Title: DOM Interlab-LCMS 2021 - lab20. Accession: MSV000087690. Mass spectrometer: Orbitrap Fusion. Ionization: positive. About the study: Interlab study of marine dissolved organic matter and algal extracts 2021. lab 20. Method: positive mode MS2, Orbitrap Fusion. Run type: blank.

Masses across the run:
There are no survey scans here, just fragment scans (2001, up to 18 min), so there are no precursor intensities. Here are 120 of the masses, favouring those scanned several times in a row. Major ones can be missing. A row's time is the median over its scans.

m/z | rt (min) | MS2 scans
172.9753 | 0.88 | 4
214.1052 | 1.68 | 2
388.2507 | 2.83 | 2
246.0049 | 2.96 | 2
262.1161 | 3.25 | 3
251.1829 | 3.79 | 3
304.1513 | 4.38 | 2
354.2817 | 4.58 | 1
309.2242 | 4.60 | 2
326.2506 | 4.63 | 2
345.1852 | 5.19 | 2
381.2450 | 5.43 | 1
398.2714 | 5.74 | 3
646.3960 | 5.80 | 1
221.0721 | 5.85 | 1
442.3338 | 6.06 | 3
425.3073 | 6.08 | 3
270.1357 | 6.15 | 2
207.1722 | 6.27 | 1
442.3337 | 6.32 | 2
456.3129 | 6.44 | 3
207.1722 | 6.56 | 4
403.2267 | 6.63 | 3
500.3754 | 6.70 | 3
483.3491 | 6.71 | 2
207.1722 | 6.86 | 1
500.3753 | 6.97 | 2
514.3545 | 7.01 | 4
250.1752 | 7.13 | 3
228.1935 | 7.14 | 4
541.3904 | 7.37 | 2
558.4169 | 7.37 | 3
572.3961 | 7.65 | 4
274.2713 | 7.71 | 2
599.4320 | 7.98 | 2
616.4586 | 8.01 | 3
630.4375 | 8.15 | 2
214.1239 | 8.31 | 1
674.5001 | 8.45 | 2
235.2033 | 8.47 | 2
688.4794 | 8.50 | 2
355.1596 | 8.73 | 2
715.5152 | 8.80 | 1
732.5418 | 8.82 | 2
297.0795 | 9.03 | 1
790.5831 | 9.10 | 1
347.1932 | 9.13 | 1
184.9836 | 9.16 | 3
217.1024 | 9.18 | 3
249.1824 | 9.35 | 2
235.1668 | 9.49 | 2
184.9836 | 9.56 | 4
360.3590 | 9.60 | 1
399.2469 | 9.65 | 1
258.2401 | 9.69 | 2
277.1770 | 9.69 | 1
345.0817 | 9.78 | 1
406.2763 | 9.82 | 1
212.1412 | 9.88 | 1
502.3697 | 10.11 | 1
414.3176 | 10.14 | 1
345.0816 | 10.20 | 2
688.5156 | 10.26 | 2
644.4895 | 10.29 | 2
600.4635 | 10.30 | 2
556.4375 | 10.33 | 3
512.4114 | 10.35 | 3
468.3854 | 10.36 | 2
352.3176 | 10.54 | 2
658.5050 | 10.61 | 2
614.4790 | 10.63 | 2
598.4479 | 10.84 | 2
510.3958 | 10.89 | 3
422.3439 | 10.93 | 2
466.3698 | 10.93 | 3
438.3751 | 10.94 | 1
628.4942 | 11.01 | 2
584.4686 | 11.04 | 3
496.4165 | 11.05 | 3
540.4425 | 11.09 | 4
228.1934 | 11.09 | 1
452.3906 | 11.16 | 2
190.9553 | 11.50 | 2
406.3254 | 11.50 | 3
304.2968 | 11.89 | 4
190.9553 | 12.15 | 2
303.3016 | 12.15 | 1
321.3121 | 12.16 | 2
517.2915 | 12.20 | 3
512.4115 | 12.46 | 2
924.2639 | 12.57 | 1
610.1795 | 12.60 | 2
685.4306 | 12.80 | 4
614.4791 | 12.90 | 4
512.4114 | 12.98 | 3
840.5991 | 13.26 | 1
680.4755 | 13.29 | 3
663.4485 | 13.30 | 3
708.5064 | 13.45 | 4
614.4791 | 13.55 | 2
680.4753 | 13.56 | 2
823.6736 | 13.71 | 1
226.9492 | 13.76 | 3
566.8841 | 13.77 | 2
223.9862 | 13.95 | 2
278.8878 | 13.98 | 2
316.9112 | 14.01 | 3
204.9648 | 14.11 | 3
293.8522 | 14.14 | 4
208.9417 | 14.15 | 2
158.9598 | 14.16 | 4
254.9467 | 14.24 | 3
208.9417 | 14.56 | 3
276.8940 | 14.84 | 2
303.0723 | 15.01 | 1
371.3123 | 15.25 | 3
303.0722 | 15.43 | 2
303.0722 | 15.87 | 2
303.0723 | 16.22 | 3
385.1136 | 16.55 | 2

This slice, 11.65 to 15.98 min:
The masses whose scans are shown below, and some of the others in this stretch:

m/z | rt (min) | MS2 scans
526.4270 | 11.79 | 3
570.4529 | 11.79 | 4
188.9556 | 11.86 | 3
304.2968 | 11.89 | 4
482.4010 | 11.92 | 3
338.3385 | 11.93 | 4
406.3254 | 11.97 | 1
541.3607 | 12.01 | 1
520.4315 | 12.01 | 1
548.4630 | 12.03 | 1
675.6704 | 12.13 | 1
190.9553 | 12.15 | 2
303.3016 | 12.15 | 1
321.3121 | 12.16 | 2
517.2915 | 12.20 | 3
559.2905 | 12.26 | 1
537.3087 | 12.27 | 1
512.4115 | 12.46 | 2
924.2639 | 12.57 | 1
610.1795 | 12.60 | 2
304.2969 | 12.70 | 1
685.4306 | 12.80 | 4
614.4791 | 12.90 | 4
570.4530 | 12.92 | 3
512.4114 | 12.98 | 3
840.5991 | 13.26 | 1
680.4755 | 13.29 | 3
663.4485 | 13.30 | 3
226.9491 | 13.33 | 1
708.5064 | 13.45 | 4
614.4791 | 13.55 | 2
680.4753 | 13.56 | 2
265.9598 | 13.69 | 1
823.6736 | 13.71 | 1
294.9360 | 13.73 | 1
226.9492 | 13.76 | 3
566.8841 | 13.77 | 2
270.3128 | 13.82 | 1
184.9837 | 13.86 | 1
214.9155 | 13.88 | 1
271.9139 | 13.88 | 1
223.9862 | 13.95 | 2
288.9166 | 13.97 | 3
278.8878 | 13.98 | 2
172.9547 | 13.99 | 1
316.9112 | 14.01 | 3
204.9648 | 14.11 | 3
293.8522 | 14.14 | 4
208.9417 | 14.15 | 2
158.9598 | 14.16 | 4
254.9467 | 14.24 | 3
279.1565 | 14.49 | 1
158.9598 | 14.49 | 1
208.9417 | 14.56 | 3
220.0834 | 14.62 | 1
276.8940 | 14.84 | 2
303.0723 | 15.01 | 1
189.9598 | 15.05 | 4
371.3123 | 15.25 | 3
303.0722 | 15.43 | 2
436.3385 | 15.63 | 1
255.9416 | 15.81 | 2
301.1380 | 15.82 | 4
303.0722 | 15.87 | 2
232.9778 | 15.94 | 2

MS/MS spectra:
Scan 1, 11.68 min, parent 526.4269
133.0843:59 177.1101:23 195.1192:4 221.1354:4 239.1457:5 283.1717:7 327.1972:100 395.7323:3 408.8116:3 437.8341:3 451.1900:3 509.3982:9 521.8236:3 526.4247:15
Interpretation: Likely formula C27H56O8 ([M+NH4]+, ion C27H60NO8+). Likely class: Organooxygen compounds.
Peaks: m/z 239.1457 C10H23O6+ | m/z 283.1717 C12H27O7+ | m/z 327.1972 C14H31O8+ | m/z 509.3982 C27H57O8+ (loss of NH3) | m/z 526.4247 C27H60NO8+ precursor

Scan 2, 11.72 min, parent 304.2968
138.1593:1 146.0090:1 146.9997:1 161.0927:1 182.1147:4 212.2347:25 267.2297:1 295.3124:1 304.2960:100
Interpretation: The ion is C21H38N+. Likely class: Benzene and substituted derivatives.
Peaks: m/z 212.2347 C14H30N+ (loss of C7H8) | m/z 304.2960 C21H38N+ precursor

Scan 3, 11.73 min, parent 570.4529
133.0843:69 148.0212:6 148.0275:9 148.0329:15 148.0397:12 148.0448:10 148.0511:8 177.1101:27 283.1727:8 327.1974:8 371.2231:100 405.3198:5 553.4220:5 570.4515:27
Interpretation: Likely formula C29H60O9 ([M+NH4]+, ion C29H64NO9+). This scan alone may not settle the call.
Peaks: m/z 133.0843 C6H13O3+ | m/z 177.1101 C8H17O4+ | m/z 283.1727 C12H27O7+ | m/z 327.1974 C14H31O8+ | m/z 371.2231 C16H35O9+ | m/z 570.4515 C29H64NO9+ precursor
Structure candidates for C29H60O9 [M+NH4]+, most likely first: CCCCCCCCCCCC(C)OCCOCCOCCOCCOCCOCCOCCOCCO 0.17 | CCCCCCCCCCCCCOCCOCCOCCOCCOCCOCCOCCOCCO 0.05 | not listed 0.78

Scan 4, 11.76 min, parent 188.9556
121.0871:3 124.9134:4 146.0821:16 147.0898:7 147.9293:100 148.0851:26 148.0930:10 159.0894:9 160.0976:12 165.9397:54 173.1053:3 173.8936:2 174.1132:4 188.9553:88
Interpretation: No formula scored well. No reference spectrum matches.

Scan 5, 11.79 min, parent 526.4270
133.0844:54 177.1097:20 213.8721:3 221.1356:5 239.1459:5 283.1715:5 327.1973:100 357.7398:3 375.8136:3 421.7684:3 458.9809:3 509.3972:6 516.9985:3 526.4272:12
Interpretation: Likely formula C27H56O8 ([M+NH4]+, ion C27H60NO8+). Likely class: Organooxygen compounds.
Peaks: m/z 239.1459 C10H23O6+ | m/z 283.1715 C12H27O7+ | m/z 327.1973 C14H31O8+ | m/z 526.4272 C27H60NO8+ precursor

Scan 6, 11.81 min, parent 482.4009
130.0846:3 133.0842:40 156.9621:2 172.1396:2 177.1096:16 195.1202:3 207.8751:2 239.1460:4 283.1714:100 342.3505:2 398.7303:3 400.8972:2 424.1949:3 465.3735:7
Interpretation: Likely formula C25H52O7 ([M+NH4]+, ion C25H56NO7+).
Peaks: m/z 283.1714 C12H27O7+ | m/z 465.3735 C25H53O7+ (loss of NH3)
Structure candidates for C25H52O7 [M+NH4]+, most likely first: CCCCCCCCCCCCCOCCOCCOCCOCCOCCOCCO 0.24 | CCCCCCCCCCCC(C)OCCOCCOCCOCCOCCOCCO (in silico) 0.08 | not listed 0.68

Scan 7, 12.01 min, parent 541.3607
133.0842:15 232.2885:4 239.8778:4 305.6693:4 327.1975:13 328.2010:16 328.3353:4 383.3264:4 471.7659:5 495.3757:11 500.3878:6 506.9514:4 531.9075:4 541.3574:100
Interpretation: The ion is C32H54KO4+. Another ion of the same compound would help confirm this.

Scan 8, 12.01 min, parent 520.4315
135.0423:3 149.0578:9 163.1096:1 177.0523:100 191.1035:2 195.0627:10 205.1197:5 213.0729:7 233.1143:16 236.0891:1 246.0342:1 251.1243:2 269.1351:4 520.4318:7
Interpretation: Likely formula C32H54O4 ([M+NH4]+, ion C32H58NO4+).
Peaks: m/z 149.0578 C9H9O2+ | m/z 177.0523 C10H9O3+ | m/z 195.0627 C10H11O4+ | m/z 205.1197 C13H17O2+ | m/z 233.1143 C14H17O3+ | m/z 520.4318 C32H58NO4+ precursor

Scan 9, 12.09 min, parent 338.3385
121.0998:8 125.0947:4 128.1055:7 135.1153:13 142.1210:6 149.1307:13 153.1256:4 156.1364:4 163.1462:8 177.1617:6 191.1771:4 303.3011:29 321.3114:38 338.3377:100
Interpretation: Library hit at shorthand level: FA 22:1 amide | C22H43NO | [M+H]+. The chain is known only by its carbons and double bonds. (fatty acid amide).
Peaks: m/z 121.0998 C9H13+ | m/z 128.1055 C7H14NO+ | m/z 135.1153 C10H15+ | m/z 142.1210 C8H16NO+ | m/z 149.1307 C11H17+ | m/z 153.1256 C10H17O+ | m/z 156.1364 C9H18NO+ | m/z 163.1462 C12H19+ | m/z 177.1617 C13H21+ | m/z 303.3011 C22H39+ (loss of H2O + NH3) | m/z 321.3114 C22H41O+ (loss of NH3) | m/z 338.3377 C22H44NO+ precursor

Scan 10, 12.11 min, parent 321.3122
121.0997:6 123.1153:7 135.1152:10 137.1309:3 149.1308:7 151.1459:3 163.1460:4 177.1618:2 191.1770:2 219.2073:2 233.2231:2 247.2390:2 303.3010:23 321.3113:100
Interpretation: The ion is C22H41O+. Likely class: Fatty Acyls.
Peaks: m/z 121.0997 C9H13+ | m/z 123.1153 C9H15+ | m/z 135.1152 C10H15+ | m/z 137.1309 C10H17+ | m/z 149.1308 C11H17+ | m/z 151.1459 C11H19+ | m/z 163.1460 C12H19+ | m/z 177.1618 C13H21+ | m/z 191.1770 C14H23+ | m/z 219.2073 C16H27+ | m/z 233.2231 C17H29+ (loss of C5H12O) | m/z 247.2390 C18H31+ (loss of C4H10O) | m/z 303.3010 C22H39+ (loss of H2O) | m/z 321.3113 C22H41O+ precursor

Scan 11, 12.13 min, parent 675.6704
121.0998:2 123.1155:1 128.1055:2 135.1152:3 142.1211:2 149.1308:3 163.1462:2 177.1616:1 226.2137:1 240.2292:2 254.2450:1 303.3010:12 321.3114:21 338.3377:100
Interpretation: The ion is C44H87N2O2+.
Peaks: m/z 303.3010 C22H39+ | m/z 321.3114 C22H41O+ | m/z 338.3377 C22H44NO+

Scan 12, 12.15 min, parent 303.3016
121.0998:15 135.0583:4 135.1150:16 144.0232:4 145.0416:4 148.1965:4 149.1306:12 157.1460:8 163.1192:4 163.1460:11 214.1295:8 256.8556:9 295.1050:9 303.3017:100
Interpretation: Ion formula probably C22H39+. Possibly formed in the source.

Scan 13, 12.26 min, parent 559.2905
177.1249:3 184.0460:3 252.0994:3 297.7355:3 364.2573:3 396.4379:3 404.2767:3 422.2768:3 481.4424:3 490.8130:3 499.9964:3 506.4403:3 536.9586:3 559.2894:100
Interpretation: Ion formula probably C33H45NaO4P+. Another ion of the same compound would help confirm this.

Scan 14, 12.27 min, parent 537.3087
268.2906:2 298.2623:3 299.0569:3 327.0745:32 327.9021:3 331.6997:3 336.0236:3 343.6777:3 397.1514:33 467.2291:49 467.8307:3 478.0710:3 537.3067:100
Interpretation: Ion formula probably C33H46O4P+. Likely class: Organic phosphoric acids and derivatives.
Peaks: m/z 327.0745 C18H16O4P+ | m/z 397.1514 C23H26O4P+ | m/z 467.2291 C28H36O4P+ (loss of C5H10) | m/z 537.3067 C33H46O4P+ precursor
Structure candidates for C33H45O4P [M+H]+, most likely first: tris[4-(2-methylbutan-2-yl)phenyl] phosphate, CCC(C)(C)c1ccc(OP(=O)(Oc2ccc(C(C)(C)CC)cc2)Oc2ccc(C(C)(C)CC)cc2)cc1 0.36 | tris[2-(2-methylbutan-2-yl)phenyl] phosphate, CCC(C)(C)c1ccccc1OP(=O)(Oc1ccccc1C(C)(C)CC)Oc1ccccc1C(C)(C)CC 0.10 | tris(2-pentylphenyl) phosphate, CCCCCc1ccccc1OP(=O)(Oc1ccccc1CCCCC)Oc1ccccc1CCCCC 0.04 | tris(4-pentylphenyl) phosphate, CCCCCc1ccc(OP(=O)(Oc2ccc(CCCCC)cc2)Oc2ccc(CCCCC)cc2)cc1 0.04 | not listed 0.46

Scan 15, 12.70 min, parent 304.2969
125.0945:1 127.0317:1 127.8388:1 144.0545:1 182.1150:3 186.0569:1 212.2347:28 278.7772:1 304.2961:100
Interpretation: The ion is C21H38N+. Likely class: Benzene and substituted derivatives.
Peaks: m/z 212.2347 C14H30N+ (loss of C7H8) | m/z 304.2961 C21H38N+ precursor

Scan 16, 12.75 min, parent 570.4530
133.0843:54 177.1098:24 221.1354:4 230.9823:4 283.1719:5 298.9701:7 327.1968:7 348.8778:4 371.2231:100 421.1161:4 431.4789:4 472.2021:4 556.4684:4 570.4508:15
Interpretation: Likely formula C29H60O9 ([M+NH4]+, ion C29H64NO9+).
Peaks: m/z 133.0843 C6H13O3+ | m/z 177.1098 C8H17O4+ | m/z 221.1354 C10H21O5+ | m/z 283.1719 C12H27O7+ | m/z 327.1968 C14H31O8+ | m/z 371.2231 C16H35O9+ | m/z 570.4508 C29H64NO9+ precursor
Structure candidates for C29H60O9 [M+NH4]+, most likely first: CCCCCCCCCCCC(C)OCCOCCOCCOCCOCCOCCOCCOCCO 0.23 | CCCCCCCCCCCCCOCCOCCOCCOCCOCCOCCOCCOCCO 0.06 | CCCCCCC(CCCCCC)OCCOCCOCCOCCOCCOCCOCCOCCO (in silico) 0.03 | not listed 0.68

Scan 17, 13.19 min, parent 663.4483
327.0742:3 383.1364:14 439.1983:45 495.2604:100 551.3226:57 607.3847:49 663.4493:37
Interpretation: Tris(2,4-di-tert-butylphenyl)phosphate, C42H63O4P, [M+H]+, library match (level 2). SMILES CC(C)(C)c1ccc(OP(=O)(Oc2ccc(C(C)(C)C)cc2C(C)(C)C)Oc2ccc(C(C)(C)C)cc2C(C)(C)C)c(C(C)(C)C)c1. Belongs to Organic phosphoric acids and derivatives.
Peaks: m/z 383.1364 C22H24O4P+ | m/z 439.1983 C26H32O4P+ | m/z 495.2604 C30H40O4P+ | m/z 551.3226 C34H48O4P+ | m/z 663.4493 C42H64O4P+ precursor

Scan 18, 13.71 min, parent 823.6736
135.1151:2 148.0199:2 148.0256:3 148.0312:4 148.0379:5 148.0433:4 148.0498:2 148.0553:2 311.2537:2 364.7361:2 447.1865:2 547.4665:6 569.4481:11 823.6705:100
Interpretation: Ion formula probably C53H91O6+.

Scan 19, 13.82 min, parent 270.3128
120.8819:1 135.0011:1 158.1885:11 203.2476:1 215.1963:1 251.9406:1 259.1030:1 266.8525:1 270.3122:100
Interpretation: The ion is C18H40N+. Likely class: Organonitrogen compounds.
Peaks: m/z 158.1885 C10H24N+ | m/z 270.3122 C18H40N+ precursor

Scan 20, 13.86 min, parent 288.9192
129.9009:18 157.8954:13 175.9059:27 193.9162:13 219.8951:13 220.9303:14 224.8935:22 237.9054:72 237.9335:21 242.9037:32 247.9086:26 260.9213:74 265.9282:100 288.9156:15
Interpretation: Likely inorganic or metal-containing ion.

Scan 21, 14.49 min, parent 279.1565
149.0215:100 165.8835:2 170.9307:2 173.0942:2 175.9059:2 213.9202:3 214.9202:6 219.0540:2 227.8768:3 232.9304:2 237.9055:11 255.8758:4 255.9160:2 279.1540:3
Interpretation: Likely formula C16H22O4 ([M+H]+, ion C16H23O4+). Likely class: Benzene and substituted derivatives.
Peaks: m/z 149.0215 C8H5O3+ | m/z 279.1540 C16H23O4+ precursor
Structure candidates for C16H22O4 [M+H]+, most likely first: Dibutyl phthalate, CCCCOC(=O)c1ccccc1C(=O)OCCCC 0.12 | Diisobutyl phthalate, CC(C)COC(=O)c1ccccc1C(=O)OCC(C)C 0.11 | 2-O-pentan-2-yl 1-O-propyl benzene-1,2-dicarboxylate, CCCOC(=O)c1ccccc1C(=O)OC(C)CCC 0.09 | Octyl hydrogen phthalate, CCCCCCCCOC(=O)c1ccccc1C(=O)O 0.06 | not listed 0.62

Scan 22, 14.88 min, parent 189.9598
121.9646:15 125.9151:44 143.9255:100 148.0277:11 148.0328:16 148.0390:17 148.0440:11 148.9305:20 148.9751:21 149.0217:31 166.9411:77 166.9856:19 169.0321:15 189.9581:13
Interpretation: Likely inorganic or metal-containing ion.

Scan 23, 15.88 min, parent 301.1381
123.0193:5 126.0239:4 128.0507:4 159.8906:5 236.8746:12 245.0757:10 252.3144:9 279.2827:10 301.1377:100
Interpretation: Ion formula probably C16H22NaO4+.

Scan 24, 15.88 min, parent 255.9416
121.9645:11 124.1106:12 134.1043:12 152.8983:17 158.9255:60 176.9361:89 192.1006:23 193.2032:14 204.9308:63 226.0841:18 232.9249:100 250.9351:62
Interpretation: Likely inorganic or metal-containing ion.

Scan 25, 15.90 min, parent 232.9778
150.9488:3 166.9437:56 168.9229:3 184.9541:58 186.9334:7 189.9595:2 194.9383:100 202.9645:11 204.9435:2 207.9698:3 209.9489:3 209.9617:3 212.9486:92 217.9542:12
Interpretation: Likely inorganic or metal-containing ion.

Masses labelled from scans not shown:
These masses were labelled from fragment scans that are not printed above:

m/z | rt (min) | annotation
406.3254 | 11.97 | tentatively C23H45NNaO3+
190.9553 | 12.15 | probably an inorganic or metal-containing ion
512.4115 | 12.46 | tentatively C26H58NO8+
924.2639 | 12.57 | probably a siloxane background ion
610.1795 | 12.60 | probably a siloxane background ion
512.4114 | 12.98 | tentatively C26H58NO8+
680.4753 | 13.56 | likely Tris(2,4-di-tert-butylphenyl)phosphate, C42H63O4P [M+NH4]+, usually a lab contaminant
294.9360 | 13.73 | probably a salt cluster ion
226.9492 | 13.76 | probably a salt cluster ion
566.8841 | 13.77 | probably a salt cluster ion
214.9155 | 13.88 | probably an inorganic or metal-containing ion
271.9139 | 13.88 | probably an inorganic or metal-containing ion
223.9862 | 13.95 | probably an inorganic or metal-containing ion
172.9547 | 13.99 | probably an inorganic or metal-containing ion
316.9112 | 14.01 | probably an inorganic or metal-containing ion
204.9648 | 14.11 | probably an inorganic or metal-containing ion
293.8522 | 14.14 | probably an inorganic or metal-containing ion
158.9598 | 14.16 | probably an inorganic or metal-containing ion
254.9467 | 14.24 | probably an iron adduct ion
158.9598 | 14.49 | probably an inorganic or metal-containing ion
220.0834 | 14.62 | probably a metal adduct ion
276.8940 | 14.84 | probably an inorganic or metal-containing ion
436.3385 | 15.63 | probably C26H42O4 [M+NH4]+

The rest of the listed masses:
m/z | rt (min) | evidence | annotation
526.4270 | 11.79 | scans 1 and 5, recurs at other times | probably C27H56O8 [M+NH4]+ (perhaps background, or a peak's tail)
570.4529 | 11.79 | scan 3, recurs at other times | probably C29H60O9 [M+NH4]+ (perhaps background, or a peak's tail)
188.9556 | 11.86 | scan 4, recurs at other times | unlabelled (perhaps background, or a peak's tail)
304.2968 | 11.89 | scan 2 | C21H38N+
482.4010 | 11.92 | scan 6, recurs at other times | probably C25H52O7 [M+NH4]+ (perhaps background, or a peak's tail)
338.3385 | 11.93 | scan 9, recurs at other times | putatively FA 22:1 amide, C22H43NO [M+H]+, usually a lab contaminant (perhaps background, or a peak's tail)
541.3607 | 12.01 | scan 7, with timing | probably [M+K]+ of the molecule that gives 520.4315 (C32H54O4)
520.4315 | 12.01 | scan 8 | probably C32H54O4 [M+NH4]+
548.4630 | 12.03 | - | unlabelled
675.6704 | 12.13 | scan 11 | C44H87N2O2+
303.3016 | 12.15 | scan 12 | tentatively C22H39+
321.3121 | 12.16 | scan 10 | C22H41O+
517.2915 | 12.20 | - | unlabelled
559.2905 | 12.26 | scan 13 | tentatively C33H45NaO4P+
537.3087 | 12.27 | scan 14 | tentatively C33H46O4P+
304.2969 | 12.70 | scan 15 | C21H38N+
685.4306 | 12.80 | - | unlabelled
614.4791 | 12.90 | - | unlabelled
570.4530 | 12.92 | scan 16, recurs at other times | probably C29H60O9 [M+NH4]+ (perhaps background, or a peak's tail)
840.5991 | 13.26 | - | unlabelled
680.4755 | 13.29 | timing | probably [M+NH4]+ of the molecule that gives 663.4485 (putatively Tris(2,4-di-tert-butylphenyl)phosphate), usually a lab contaminant
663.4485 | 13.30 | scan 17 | putatively Tris(2,4-di-tert-butylphenyl)phosphate, C42H63O4P [M+H]+, usually a lab contaminant
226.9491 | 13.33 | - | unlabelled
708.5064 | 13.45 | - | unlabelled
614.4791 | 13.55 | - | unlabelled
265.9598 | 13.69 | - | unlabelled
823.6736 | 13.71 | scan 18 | tentatively C53H91O6+
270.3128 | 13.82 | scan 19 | C18H40N+
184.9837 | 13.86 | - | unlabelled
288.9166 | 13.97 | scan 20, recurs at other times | probably an inorganic or metal-containing ion (perhaps background, or a peak's tail)
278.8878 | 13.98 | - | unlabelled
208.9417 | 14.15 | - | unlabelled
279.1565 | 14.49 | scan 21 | probably C16H22O4 [M+H]+
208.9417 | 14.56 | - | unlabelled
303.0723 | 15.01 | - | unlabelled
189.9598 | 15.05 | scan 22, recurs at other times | probably an inorganic or metal-containing ion (perhaps background, or a peak's tail)
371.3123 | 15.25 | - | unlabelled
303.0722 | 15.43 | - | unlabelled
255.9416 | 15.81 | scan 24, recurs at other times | probably an inorganic or metal-containing ion (perhaps background, or a peak's tail)
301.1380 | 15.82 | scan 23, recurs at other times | tentatively C16H22NaO4+ (perhaps background, or a peak's tail)
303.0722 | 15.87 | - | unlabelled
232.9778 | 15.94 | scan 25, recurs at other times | probably an inorganic or metal-containing ion (perhaps background, or a peak's tail)

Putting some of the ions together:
- At 12.01 min, 2 masses probably come from one molecule, C32H54O4: 520.4315 [M+NH4]+ and 541.3607 [M+K]+.
- At 13.30 min, 2 masses probably come from one molecule, putatively Tris(2,4-di-tert-butylphenyl)phosphate (C42H63O4P), usually a lab contaminant: 663.4485 [M+H]+ and 680.4755 [M+NH4]+.